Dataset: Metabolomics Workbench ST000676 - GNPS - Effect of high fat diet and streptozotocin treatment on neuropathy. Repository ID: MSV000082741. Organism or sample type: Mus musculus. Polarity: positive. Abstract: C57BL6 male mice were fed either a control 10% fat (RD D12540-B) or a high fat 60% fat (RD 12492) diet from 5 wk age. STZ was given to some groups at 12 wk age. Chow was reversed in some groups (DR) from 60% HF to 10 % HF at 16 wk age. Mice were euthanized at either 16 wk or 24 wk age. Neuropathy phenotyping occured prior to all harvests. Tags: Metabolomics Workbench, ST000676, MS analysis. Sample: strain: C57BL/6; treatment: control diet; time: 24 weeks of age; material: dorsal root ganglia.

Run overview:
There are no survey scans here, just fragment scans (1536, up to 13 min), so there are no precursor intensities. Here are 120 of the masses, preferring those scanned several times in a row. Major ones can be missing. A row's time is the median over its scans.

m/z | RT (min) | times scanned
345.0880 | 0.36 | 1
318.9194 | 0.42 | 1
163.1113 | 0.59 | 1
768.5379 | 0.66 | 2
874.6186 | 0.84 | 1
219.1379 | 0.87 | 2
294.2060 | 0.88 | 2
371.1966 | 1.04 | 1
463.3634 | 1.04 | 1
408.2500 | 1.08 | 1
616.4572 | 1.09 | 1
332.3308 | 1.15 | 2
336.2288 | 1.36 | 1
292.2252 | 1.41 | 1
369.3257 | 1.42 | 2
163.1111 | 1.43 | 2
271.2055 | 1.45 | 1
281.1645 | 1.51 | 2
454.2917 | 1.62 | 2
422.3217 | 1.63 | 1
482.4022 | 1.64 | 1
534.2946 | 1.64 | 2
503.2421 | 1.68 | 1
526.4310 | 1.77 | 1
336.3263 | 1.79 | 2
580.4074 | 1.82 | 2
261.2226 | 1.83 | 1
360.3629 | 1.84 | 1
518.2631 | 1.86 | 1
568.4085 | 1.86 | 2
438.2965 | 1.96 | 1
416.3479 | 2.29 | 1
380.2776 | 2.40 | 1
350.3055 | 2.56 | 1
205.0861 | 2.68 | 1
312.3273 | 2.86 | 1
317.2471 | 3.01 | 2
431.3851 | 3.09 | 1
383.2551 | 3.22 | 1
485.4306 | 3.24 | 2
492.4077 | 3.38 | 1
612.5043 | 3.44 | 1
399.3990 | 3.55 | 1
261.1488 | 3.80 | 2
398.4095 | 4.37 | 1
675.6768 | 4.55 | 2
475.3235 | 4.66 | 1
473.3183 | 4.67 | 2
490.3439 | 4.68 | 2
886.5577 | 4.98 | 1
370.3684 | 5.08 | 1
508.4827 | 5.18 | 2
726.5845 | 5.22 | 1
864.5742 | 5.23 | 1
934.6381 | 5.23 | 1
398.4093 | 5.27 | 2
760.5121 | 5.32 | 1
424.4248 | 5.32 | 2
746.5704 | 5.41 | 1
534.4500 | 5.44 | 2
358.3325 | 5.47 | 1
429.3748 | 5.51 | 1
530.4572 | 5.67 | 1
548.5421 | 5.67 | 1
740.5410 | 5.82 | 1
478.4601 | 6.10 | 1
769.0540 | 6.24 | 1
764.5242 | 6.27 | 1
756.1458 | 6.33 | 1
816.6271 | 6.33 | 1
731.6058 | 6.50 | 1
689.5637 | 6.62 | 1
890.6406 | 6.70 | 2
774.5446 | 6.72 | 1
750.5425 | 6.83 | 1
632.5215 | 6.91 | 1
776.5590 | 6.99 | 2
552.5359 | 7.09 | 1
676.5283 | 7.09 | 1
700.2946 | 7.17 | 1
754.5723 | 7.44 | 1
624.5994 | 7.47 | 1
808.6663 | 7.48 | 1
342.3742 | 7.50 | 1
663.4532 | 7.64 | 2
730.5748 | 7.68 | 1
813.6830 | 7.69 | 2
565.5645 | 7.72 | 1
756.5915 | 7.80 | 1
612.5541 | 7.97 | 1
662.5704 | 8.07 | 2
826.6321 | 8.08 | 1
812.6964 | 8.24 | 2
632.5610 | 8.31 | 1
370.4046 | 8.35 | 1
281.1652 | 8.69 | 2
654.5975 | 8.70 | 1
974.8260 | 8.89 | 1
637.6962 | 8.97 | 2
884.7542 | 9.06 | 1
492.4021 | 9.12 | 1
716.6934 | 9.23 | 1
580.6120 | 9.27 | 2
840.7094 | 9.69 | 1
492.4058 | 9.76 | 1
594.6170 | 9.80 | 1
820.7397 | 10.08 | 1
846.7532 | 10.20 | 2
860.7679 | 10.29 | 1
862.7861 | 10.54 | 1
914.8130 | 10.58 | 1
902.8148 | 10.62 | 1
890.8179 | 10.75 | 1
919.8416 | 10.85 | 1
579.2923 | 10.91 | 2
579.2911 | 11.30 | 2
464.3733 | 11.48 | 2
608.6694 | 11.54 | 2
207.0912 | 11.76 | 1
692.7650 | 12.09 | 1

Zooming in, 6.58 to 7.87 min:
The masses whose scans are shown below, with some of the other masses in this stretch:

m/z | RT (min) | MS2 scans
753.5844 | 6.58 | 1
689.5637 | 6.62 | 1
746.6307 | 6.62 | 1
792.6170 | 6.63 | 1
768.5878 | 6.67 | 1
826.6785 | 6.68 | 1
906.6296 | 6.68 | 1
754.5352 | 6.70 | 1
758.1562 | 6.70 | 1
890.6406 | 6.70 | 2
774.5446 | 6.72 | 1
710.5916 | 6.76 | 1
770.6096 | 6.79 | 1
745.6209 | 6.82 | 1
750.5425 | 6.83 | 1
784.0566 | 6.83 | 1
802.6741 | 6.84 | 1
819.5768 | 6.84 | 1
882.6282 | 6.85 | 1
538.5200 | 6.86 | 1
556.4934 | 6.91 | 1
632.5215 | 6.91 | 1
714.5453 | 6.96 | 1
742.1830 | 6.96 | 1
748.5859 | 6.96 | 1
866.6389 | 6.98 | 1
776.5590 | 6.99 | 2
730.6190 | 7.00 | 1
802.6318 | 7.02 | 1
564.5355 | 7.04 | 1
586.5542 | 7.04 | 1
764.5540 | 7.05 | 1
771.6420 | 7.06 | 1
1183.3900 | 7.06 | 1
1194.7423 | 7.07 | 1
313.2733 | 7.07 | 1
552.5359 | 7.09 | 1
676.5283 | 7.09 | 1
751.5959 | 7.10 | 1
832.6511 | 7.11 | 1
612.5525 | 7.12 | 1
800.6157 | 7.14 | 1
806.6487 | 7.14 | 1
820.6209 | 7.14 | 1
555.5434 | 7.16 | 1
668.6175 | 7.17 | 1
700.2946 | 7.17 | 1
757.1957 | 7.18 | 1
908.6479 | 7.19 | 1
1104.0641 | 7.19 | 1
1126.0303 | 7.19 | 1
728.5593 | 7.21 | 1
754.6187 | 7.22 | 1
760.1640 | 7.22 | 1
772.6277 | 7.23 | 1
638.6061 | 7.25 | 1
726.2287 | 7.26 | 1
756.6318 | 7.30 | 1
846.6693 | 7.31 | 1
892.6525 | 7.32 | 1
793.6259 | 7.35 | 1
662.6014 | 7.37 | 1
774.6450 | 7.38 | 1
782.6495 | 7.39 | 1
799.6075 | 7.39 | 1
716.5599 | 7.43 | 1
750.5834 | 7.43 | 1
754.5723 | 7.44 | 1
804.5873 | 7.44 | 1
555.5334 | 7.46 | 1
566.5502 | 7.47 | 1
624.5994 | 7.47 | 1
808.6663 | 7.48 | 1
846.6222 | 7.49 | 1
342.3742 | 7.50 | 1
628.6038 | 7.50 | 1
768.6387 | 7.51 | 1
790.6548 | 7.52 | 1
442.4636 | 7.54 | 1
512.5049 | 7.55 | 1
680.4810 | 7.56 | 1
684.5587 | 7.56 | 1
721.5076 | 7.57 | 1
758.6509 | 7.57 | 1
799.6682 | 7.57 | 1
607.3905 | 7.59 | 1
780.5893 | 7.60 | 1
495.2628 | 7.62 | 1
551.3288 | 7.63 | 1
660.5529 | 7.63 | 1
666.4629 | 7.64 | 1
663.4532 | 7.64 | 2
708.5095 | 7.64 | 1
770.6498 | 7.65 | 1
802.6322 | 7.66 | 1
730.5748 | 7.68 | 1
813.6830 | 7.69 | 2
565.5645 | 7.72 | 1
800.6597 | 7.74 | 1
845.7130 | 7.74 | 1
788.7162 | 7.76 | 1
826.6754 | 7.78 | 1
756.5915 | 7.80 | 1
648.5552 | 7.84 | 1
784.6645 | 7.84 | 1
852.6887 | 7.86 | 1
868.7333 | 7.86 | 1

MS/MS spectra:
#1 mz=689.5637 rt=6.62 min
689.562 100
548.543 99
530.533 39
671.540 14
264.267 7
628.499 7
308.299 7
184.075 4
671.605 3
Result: Likely formula C38H77N2O6P ([M+H]+, ion C38H78N2O6P+). Confidence 0.98. Likely class: Organic phosphoric acids and derivatives.
Peak assignments: 264.267 = C18H34N+; 530.533 = C36H68NO+; 548.543 = C36H70NO2+ loss of C2H8NO4P; 689.562 = precursor

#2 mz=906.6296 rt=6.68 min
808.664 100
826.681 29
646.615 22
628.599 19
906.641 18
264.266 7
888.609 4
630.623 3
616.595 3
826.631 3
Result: Likely formula C48H91NO12S ([M+H]+, ion C48H92NO12S+). Confidence 0.97. Likely class: Sphingolipids.
Peak assignments: 646.615 = C42H80NO3+; 808.664 = C48H90NO8+ loss of H2O4S; 826.681 = C48H92NO9+ loss of SO3; 906.641 = precursor

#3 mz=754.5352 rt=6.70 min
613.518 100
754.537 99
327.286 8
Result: Ion formula C42H77NO8P+; adduct and structure open. Confidence 0.99. Likely class: Glycerophospholipids.
Peak assignments: 613.518 = C40H69O4+ loss of C2H8NO4P; 754.537 = precursor

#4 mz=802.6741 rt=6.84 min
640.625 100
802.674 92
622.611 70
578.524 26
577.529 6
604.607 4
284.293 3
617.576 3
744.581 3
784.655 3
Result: Likely the lipid HexCer 40:0;O3 (C46H91NO9, [M+H]+). Confidence 0.79.
Peak assignments: 622.611 = C40H80NO3+ loss of C6H12O6; 640.625 = C40H82NO4+ loss of C6H10O5; 802.674 = precursor

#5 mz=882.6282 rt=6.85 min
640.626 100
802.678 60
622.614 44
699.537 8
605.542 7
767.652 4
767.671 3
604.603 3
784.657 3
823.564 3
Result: [M+H]+ of SHexCer 40:0;O3, C46H91NO12S. Confidence 0.95.
Peak assignments: 622.614 = C40H80NO3+; 640.626 = C40H82NO4+; 699.537 = C40H75O9+; 802.678 = C46H92NO9+ loss of SO3

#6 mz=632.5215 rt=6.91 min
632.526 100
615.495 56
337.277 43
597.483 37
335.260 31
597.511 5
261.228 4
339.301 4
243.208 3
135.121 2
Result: Ion formula C39H70NO5+; adduct and structure open. Confidence 1.00. Likely class: Glycerolipids.
Peak assignments: 335.260 = C21H35O3+; 615.495 = C39H67O5+ loss of NH3; 632.526 = precursor

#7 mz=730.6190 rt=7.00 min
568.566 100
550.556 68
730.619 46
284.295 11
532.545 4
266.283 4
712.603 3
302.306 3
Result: Likely the lipid HexCer 36:0;O2 (C42H83NO8, [M+H]+). Confidence 0.81.
Peak assignments: 284.295 = C18H38NO+; 550.556 = C36H72NO2+ loss of C6H12O6; 568.566 = C36H74NO3+ loss of C6H10O5; 730.619 = precursor

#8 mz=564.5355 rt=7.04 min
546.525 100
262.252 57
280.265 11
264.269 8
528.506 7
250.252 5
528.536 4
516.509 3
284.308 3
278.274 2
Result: Tentatively the lipid Cer 36:2;O2 (C36H69NO3, [M+H]+). Confidence 0.58.
Peak assignments: 250.252 = C17H32N+; 262.252 = C18H32N+; 264.269 = C18H34N+; 280.265 = C18H34NO+; 546.525 = C36H68NO2+ loss of H2O

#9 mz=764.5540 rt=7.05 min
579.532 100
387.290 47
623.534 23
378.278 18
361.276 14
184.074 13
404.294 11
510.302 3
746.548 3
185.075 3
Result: Ion formula C44H79NO7P+; adduct and structure open. Confidence 1.00. Likely class: Glycerophospholipids.
Peak assignments: 184.074 = C5H15NO4P+; 361.276 = C23H37O3+; 387.290 = C25H39O3+; 579.532 = C37H71O4+ loss of C7H8NO3P

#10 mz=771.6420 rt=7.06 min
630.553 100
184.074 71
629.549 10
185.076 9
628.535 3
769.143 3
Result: Tentative composition C44H88N2O6P+.

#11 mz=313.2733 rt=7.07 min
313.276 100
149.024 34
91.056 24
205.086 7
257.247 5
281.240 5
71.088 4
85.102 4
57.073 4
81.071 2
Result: By mass alone: 85.102 C6H13+, 81.071 C6H9+.

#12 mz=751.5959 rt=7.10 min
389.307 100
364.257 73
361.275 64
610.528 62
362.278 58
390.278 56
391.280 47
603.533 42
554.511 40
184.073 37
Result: Ranked ion formulas (unconfirmed): C40H84N2O8P+, score 0.08.

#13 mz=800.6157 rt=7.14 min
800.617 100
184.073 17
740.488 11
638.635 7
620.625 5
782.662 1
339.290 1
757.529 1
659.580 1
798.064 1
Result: Ion formula C45H87NO8P+; adduct and structure open. Confidence 0.97. Likely class: Glycerophospholipids.
Peak assignments: 184.073 = C5H15NO4P+; 339.290 = C21H39O3+; 800.617 = precursor

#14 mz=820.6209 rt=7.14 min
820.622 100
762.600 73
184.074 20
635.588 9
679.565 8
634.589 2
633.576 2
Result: Tentative composition C48H87NO7P+.

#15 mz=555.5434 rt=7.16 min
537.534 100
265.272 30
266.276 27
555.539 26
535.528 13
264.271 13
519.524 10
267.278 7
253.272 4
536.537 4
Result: Neutral losses: H2O to 537.534, 2 H2O to 519.524. Ranked ion formulas (unconfirmed): C34H71N2O3+, score 0.89. The first would be C34H70N2O3 as [M+H]+. Under C34H71N2O3+: peaks explained: 537.534 C34H69N2O2+, 519.524 C34H67N2O+, 264.271 C18H34N+.

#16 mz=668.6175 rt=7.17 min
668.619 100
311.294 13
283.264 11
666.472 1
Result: Tentative composition C41H82NO5+. Confidence 0.72.
Peak assignments: 283.264 = C18H35O2+; 311.294 = C20H39O2+; 668.619 = precursor

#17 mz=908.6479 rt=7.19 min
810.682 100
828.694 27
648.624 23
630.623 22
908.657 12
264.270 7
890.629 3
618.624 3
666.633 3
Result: Likely formula C48H93NO12S ([M+H]+, ion C48H94NO12S+). Confidence 0.98. Likely class: Sphingolipids.
Peak assignments: 264.270 = C18H34N+; 630.623 = C42H80NO2+; 810.682 = C48H92NO8+ loss of H2O4S; 828.694 = C48H94NO9+ loss of SO3; 908.657 = precursor

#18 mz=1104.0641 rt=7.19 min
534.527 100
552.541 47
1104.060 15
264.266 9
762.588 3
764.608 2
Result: Tentative composition C70H139N2O6+. Some main peaks are unassigned, so the spectrum may be mixed.

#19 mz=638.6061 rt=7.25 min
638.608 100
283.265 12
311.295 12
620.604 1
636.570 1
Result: Ion formula C40H80NO4+; adduct and structure open. Confidence 0.95.
Peak assignments: 283.265 = C18H35O2+; 311.295 = C20H39O2+; 638.608 = precursor

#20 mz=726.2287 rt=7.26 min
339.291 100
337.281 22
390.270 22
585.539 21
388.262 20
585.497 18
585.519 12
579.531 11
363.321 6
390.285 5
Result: Ranked ion formulas (unconfirmed): C29H46NO16P2+, score 0.10.

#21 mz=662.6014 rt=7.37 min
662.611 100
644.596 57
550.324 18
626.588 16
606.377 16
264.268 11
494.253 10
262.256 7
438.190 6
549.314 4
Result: Reads as inorganic or metal-containing ion. Confidence 0.80.

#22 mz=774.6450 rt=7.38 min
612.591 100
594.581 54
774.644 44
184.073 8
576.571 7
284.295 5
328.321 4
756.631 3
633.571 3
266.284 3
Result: Likely the lipid HexCer 38:0;O3 (C44H87NO9, [M+H]+). Confidence 0.74.
Peak assignments: 284.295 = C18H38NO+; 576.571 = C38H74NO2+ loss of C6H14O7; 594.581 = C38H76NO3+ loss of C6H12O6; 612.591 = C38H78NO4+ loss of C6H10O5; 774.644 = precursor

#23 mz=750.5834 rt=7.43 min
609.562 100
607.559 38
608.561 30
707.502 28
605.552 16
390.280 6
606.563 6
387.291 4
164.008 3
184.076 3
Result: Neutral losses: C2H8NO4P to 609.562. Ranked ion formulas (unconfirmed): C42H81NNaO8+, score 0.16.

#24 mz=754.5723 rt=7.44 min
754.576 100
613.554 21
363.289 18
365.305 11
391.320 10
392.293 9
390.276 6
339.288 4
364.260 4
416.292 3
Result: Likely formula C43H80NO7P ([M+H]+, ion C43H81NO7P+). Confidence 0.97. Likely class: Glycerophospholipids.
Peak assignments: 339.288 = C21H39O3+; 363.289 = C23H39O3+; 364.260 = C18H39NO4P+; 365.305 = C23H41O3+; 391.320 = C25H43O3+; 416.292 = C22H43NO4P+; 613.554 = C41H73O3+ loss of C2H8NO4P; 754.576 = precursor

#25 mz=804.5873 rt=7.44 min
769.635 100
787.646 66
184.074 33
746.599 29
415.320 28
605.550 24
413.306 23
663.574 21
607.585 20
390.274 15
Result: Ion formula C47H83NO7P+; adduct and structure open. Confidence 0.90. Likely class: Glycerophospholipids.
Peak assignments: 184.074 = C5H15NO4P+; 390.274 = C20H41NO4P+; 415.320 = C27H43O3+; 605.550 = C39H73O4+ loss of C8H10NO3P; 607.585 = C43H75O+ loss of C4H8NO6P; 663.574 = C45H75O3+ loss of C2H8NO4P

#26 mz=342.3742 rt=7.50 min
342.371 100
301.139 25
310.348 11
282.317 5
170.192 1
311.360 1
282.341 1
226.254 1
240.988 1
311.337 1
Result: Tentative composition C22H48NO+.

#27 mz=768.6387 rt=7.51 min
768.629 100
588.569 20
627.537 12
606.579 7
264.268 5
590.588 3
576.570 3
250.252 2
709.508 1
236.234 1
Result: Likely formula C45H85NO8 ([M+H]+, ion C45H86NO8+). Confidence 0.93.
Peak assignments: 250.252 = C17H32N+; 264.268 = C18H34N+; 576.570 = C38H74NO2+ loss of C7H12O6; 588.569 = C39H74NO2+ loss of C6H12O6; 590.588 = C39H76NO2+ loss of C6H10O6; 606.579 = C39H76NO3+ loss of C6H10O5; 768.629 = precursor

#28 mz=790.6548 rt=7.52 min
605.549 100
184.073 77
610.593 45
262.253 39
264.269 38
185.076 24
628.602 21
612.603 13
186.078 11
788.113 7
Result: Neutral losses: C6H10O5 to 628.602, C6H12O6 to 610.593.

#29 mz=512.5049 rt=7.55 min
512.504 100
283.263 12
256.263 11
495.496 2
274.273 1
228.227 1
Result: Ion formula C32H66NO3+; adduct and structure open. Confidence 0.99. Likely class: Fatty Acyls.
Peak assignments: 256.263 = C16H34NO+; 274.273 = C16H36NO2+; 283.263 = C18H35O2+; 512.504 = precursor
Candidates for C32H65NO3 [M+H]+, with the chance of each: 2-[dodecyl(2-hydroxyethyl)amino]ethyl hexadecanoate, CCCCCCCCCCCCCCCC(=O)OCCN(CCO)CCCCCCCCCCCC 11%; none of these 89%

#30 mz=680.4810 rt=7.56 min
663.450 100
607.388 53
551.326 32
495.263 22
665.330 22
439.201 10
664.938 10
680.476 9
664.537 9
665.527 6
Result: [M+NH4]+ of C42H63O4P; best candidate, uncertain: Tris(2,4-di-tert-butylphenyl)phosphate, CC(C)(C)c1ccc(OP(=O)(Oc2ccc(C(C)(C)C)cc2C(C)(C)C)Oc2ccc(C(C)(C)C)cc2C(C)(C)C)c(C(C)(C)C)c1. Confidence 0.59. Likely class: Organic phosphoric acids and derivatives.
Peak assignments: 439.201 = C26H32O4P+; 495.263 = C30H40O4P+ loss of C12H27N; 551.326 = C34H48O4P+ loss of C8H19N; 607.388 = C38H56O4P+ loss of C4H11N; 663.450 = C42H64O4P+ loss of NH3; 680.476 = precursor
Candidates for C42H63O4P [M+NH4]+, with the chance of each: Tris(2,4-di-tert-butylphenyl)phosphate, CC(C)(C)c1ccc(OP(=O)(Oc2ccc(C(C)(C)C)cc2C(C)(C)C)Oc2ccc(C(C)(C)C)cc2C(C)(C)C)c(C(C)(C)C)c1 59%; tris(3,5-ditert-butylphenyl) phosphate, CC(C)(C)c1cc(OP(=O)(Oc2cc(C(C)(C)C)cc(C(C)(C)C)c2)Oc2cc(C(C)(C)C)cc(C(C)(C)C)c2)cc(C(C)(C)C)c1 4%; none of these 37%

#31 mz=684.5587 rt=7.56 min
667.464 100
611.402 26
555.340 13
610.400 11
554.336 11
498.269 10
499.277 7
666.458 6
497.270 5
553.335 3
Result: Tentative composition C43H74NO5+. Some main peaks are unassigned, so the spectrum may be mixed.

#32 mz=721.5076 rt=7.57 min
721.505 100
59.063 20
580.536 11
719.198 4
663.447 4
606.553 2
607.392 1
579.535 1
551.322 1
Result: Tentative composition C44H70N2O4P+. This ion alone may not settle the call.

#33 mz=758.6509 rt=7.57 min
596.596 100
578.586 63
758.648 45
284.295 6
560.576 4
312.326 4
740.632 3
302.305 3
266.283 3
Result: Likely the lipid HexCer 38:0;O2 (C44H87NO8, [M+H]+). Confidence 0.85.
Peak assignments: 284.295 = C18H38NO+; 578.586 = C38H76NO2+ loss of C6H12O6; 596.596 = C38H78NO3+ loss of C6H10O5; 758.648 = precursor

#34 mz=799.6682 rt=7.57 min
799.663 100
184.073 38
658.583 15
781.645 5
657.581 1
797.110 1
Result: [M+H]+ of SM 41:2;O2, C46H91N2O6P (rule-based lipid annotation).
Peak assignments: 184.073 = C5H15NO4P+; 799.663 = precursor

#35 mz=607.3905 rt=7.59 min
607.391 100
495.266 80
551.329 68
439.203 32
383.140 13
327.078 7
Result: Likely formula C38H55O4P ([M+H]+, ion C38H56O4P+). Confidence 0.87. Likely class: Organic phosphoric acids and derivatives.
Peak assignments: 383.140 = C22H24O4P+; 439.203 = C26H32O4P+ loss of C12H24; 495.266 = C30H40O4P+ loss of C8H16; 551.329 = C34H48O4P+ loss of C4H8; 607.391 = precursor
Candidates for C38H55O4P [M+H]+, with the chance of each: CC(C)(C)c1ccc(OP(=O)(Oc2ccc(C(C)(C)C)cc2C(C)(C)C)Oc2ccc(C(C)(C)C)cc2C(C)(C)C)cc1 (in silico) 16%; (2-tert-butylphenyl) bis(2,4-ditert-butylphenyl) phosphate, CC(C)(C)c1ccc(OP(=O)(Oc2ccccc2C(C)(C)C)Oc2ccc(C(C)(C)C)cc2C(C)(C)C)c(C(C)(C)C)c1 4%; none of these 80%

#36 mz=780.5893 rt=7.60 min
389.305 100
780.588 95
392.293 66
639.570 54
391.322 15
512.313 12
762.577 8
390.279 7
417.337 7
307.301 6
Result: Tentatively the lipid PE O-40:5 (C45H82NO7P, [M+H]+). Confidence 0.52.
Peak assignments: 307.301 = C21H39O+; 389.305 = C25H41O3+; 391.322 = C25H43O3+; 417.337 = C27H45O3+; 512.313 = C27H47NO6P+; 639.570 = C43H75O3+ loss of C2H8NO4P; 762.577 = C45H81NO6P+ loss of H2O; 780.588 = precursor

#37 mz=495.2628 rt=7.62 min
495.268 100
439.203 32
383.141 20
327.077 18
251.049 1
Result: Ion formula C30H40O4P+; adduct and structure open. Confidence 1.00. Likely class: Organic phosphoric acids and derivatives. Possibly formed in the source.
Peak assignments: 327.077 = C18H16O4P+ loss of C12H24; 383.141 = C22H24O4P+ loss of C8H16; 439.203 = C26H32O4P+ loss of C4H8; 495.268 = precursor

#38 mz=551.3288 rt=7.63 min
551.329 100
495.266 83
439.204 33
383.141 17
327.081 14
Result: Likely formula C34H47O4P ([M+H]+, ion C34H48O4P+). Confidence 0.75.
Peak assignments: 327.081 = C18H16O4P+; 383.141 = C22H24O4P+ loss of C12H24; 439.204 = C26H32O4P+ loss of C8H16; 495.266 = C30H40O4P+ loss of C4H8; 551.329 = precursor
Candidates for C34H47O4P [M+H]+, with the chance of each: bis(2,4-ditert-butylphenyl) phenyl phosphate, CC(C)(C)c1ccc(OP(=O)(Oc2ccccc2)Oc2ccc(C(C)(C)C)cc2C(C)(C)C)c(C(C)(C)C)c1 28%; CC(C)(C)c1ccc(OP(=O)(Oc2ccc(C(C)(C)C)cc2)Oc2ccc(C(C)(C)C)cc2C(C)(C)C)cc1 (in silico) 3%; none of these 69%

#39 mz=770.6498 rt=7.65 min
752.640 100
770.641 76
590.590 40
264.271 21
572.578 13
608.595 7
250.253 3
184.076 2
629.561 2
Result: Level 3: related to HexCer 35:1;O2, with +C4H8 (+56.0626 Da). Ion C45H88NO8+, neutral C45H87NO8. The scaffold is a hypothesis.
Peak assignments: 264.271 = C18H34N+; 572.578 = C39H74NO+ loss of C6H14O7; 590.590 = C39H76NO2+ loss of C6H12O6; 752.640 = C45H86NO7+ loss of H2O

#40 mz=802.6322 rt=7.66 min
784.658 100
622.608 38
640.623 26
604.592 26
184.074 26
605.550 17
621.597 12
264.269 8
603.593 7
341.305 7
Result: Tentative composition C45H89NO8P+. This scan alone may not settle the call. Confidence 0.79.
Peak assignments: 184.074 = C5H15NO4P+; 264.269 = C18H34N+; 341.305 = C21H41O3+; 605.550 = C39H73O4+ loss of C6H16NO4P; 621.597 = C44H77O+; 640.623 = C40H82NO4+ loss of C5H7O4P

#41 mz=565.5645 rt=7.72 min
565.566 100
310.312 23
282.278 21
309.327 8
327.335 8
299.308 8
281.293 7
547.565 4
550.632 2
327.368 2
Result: Likely N-[2-(hexadecanoylamino)ethyl]octadecanamide, CCCCCCCCCCCCCCCCCC(=O)NCCNC(=O)CCCCCCCCCCCCCCC or a close isomer (C36H72N2O2, [M+H]+). Confidence 0.73. Likely class: Fatty Acyls.
Peak assignments: 281.293 = C18H37N2+; 282.278 = C18H36NO+; 299.308 = C18H39N2O+; 309.327 = C20H41N2+; 310.312 = C20H40NO+; 327.335 = C20H43N2O+; 565.566 = precursor

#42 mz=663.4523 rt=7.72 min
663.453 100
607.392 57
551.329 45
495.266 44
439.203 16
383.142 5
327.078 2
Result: Elutes with scan 30, and the two masses fit one molecule, C42H63O4P, as [M+NH4]+ there and [M+H]+ here. C42H63O4P, seen as [M+H]+. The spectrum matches Tris(2,4-di-tert-butylphenyl)phosphate, CC(C)(C)c1ccc(OP(=O)(Oc2ccc(C(C)(C)C)cc2C(C)(C)C)Oc2ccc(C(C)(C)C)cc2C(C)(C)C)c(C(C)(C)C)c1 (MSI level 2). Belongs to Organic acids and derivatives > Organic phosphoric acids and derivatives.
Peak assignments: 383.142 = C22H24O4P+; 439.203 = C26H32O4P+; 495.266 = C30H40O4P+ loss of C12H24; 551.329 = C34H48O4P+ loss of C8H16; 607.392 = C38H56O4P+ loss of C4H8; 663.453 = precursor

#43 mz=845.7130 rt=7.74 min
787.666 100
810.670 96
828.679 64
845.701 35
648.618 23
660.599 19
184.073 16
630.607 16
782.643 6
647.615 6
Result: Likely the lipid HexCer 42:1;O3 (C48H93NO9, [M+NH4]+). This scan alone may not settle the call. Confidence 0.79.
Peak assignments: 630.607 = C38H80NO5+; 787.666 = C46H91O9+ loss of C2H6N2

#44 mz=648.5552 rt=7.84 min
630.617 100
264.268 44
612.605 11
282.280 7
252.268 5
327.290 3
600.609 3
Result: Tentative composition C40H74NO5+. Some main peaks are unassigned, so the spectrum may be mixed.

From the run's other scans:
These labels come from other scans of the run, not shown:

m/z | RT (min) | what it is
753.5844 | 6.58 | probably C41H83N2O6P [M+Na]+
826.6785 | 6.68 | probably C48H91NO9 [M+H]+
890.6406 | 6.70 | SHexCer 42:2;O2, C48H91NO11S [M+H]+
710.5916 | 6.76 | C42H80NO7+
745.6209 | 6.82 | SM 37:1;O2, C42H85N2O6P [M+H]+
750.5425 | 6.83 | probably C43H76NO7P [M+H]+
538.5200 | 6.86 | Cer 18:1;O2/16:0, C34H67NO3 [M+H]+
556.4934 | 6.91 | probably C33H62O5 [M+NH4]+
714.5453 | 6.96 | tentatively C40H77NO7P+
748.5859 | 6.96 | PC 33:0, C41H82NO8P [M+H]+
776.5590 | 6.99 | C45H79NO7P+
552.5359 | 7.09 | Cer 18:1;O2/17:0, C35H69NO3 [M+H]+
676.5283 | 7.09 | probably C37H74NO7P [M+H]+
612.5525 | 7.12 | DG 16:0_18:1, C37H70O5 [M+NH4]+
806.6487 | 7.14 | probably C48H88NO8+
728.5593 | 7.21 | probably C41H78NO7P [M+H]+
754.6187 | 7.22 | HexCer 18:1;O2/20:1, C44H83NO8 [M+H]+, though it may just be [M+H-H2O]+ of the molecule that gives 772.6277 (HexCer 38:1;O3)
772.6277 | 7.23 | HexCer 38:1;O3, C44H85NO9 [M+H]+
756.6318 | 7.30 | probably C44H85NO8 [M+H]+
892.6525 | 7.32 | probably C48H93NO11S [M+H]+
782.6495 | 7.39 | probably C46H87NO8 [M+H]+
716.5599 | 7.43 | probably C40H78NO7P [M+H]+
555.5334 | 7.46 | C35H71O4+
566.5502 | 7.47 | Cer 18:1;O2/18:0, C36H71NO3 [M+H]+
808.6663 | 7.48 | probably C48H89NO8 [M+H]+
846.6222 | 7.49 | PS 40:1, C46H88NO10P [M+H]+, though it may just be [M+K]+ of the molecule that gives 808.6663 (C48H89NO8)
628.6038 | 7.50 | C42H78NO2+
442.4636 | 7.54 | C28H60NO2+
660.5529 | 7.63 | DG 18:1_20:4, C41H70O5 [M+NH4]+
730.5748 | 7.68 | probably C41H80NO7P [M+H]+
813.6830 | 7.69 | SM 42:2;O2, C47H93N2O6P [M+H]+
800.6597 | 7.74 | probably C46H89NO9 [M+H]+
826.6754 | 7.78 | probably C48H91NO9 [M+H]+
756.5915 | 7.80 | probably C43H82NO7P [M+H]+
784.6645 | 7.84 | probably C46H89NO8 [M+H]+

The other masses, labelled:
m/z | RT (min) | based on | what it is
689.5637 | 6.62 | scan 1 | probably C38H77N2O6P [M+H]+
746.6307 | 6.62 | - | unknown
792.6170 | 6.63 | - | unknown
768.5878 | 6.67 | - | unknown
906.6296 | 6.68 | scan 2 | probably C48H91NO12S [M+H]+
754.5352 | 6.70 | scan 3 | C42H77NO8P+
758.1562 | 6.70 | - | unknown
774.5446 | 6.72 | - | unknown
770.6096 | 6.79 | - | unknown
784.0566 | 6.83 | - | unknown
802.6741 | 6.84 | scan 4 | likely HexCer 40:0;O3, C46H91NO9 [M+H]+
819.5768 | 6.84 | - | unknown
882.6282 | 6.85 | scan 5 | SHexCer 40:0;O3, C46H91NO12S [M+H]+
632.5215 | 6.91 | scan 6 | C39H70NO5+
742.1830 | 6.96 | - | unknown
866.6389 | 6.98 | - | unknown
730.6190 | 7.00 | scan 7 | likely HexCer 36:0;O2, C42H83NO8 [M+H]+
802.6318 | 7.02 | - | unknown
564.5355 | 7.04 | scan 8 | tentatively Cer 36:2;O2, C36H69NO3 [M+H]+
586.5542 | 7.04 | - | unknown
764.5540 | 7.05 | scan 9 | C44H79NO7P+
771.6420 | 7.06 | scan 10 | tentatively C44H88N2O6P+
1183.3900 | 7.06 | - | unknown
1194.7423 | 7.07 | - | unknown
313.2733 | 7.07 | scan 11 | unknown
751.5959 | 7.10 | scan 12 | unknown
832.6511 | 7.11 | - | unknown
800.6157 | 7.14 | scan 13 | C45H87NO8P+
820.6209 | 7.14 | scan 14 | tentatively C48H87NO7P+
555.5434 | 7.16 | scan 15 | unknown
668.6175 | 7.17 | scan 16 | tentatively C41H82NO5+
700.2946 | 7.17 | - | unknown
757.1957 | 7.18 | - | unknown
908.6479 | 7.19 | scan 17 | probably C48H93NO12S [M+H]+
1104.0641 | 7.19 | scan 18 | tentatively C70H139N2O6+ (the spectrum may be mixed)
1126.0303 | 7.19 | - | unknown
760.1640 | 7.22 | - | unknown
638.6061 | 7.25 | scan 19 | C40H80NO4+
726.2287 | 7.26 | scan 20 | unknown
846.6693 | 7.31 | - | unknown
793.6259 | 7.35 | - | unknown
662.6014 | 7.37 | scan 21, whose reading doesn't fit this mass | unknown
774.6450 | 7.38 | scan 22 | likely HexCer 38:0;O3, C44H87NO9 [M+H]+
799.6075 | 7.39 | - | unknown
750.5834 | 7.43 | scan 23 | unknown
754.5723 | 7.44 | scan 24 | probably C43H80NO7P [M+H]+
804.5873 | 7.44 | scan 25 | C47H83NO7P+
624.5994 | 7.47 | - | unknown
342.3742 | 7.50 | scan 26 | tentatively C22H48NO+
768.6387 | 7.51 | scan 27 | probably C45H85NO8 [M+H]+
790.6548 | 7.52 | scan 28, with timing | probably [M+H-H2O]+ of the molecule that gives 808.6663 (C48H89NO8)
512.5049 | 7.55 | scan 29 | C32H66NO3+
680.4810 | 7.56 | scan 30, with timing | probably [M+NH4]+ of the molecule that gives 663.4532 (putatively Tris(2,4-di-tert-butylphenyl)phosphate), usually a lab contaminant
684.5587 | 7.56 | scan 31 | tentatively C43H74NO5+ (the spectrum may be mixed)
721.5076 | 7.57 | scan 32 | tentatively C44H70N2O4P+
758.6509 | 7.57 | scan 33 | likely HexCer 38:0;O2, C44H87NO8 [M+H]+
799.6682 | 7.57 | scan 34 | SM 41:2;O2, C46H91N2O6P [M+H]+
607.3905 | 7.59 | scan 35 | probably C38H55O4P [M+H]+
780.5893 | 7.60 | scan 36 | tentatively PE O-40:5, C45H82NO7P [M+H]+
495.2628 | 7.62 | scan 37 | C30H40O4P+
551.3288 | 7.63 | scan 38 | probably C34H47O4P [M+H]+
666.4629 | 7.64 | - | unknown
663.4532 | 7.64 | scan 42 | putatively Tris(2,4-di-tert-butylphenyl)phosphate, C42H63O4P [M+H]+, usually a lab contaminant
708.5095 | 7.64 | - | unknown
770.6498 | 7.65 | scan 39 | C45H88NO8+
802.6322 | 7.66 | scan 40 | tentatively C45H89NO8P+
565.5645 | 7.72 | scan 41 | likely N-[2-(hexadecanoylamino)ethyl]octadecanamide or an isomer, C36H72N2O2 [M+H]+, usually a lab contaminant
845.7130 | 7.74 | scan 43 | likely HexCer 42:1;O3, C48H93NO9 [M+NH4]+
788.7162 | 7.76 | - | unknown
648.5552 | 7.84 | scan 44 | tentatively C40H74NO5+ (the spectrum may be mixed)
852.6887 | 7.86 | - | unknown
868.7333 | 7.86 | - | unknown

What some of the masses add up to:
- At 7.48 min, 2 masses probably come from one molecule, C48H89NO8: 808.6663 [M+H]+ and 790.6548 [M+H-H2O]+.
- At 7.64 min, 2 masses probably come from one molecule, putatively Tris(2,4-di-tert-butylphenyl)phosphate (C42H63O4P), usually a lab contaminant: 663.4532 [M+H]+ and 680.4810 [M+NH4]+.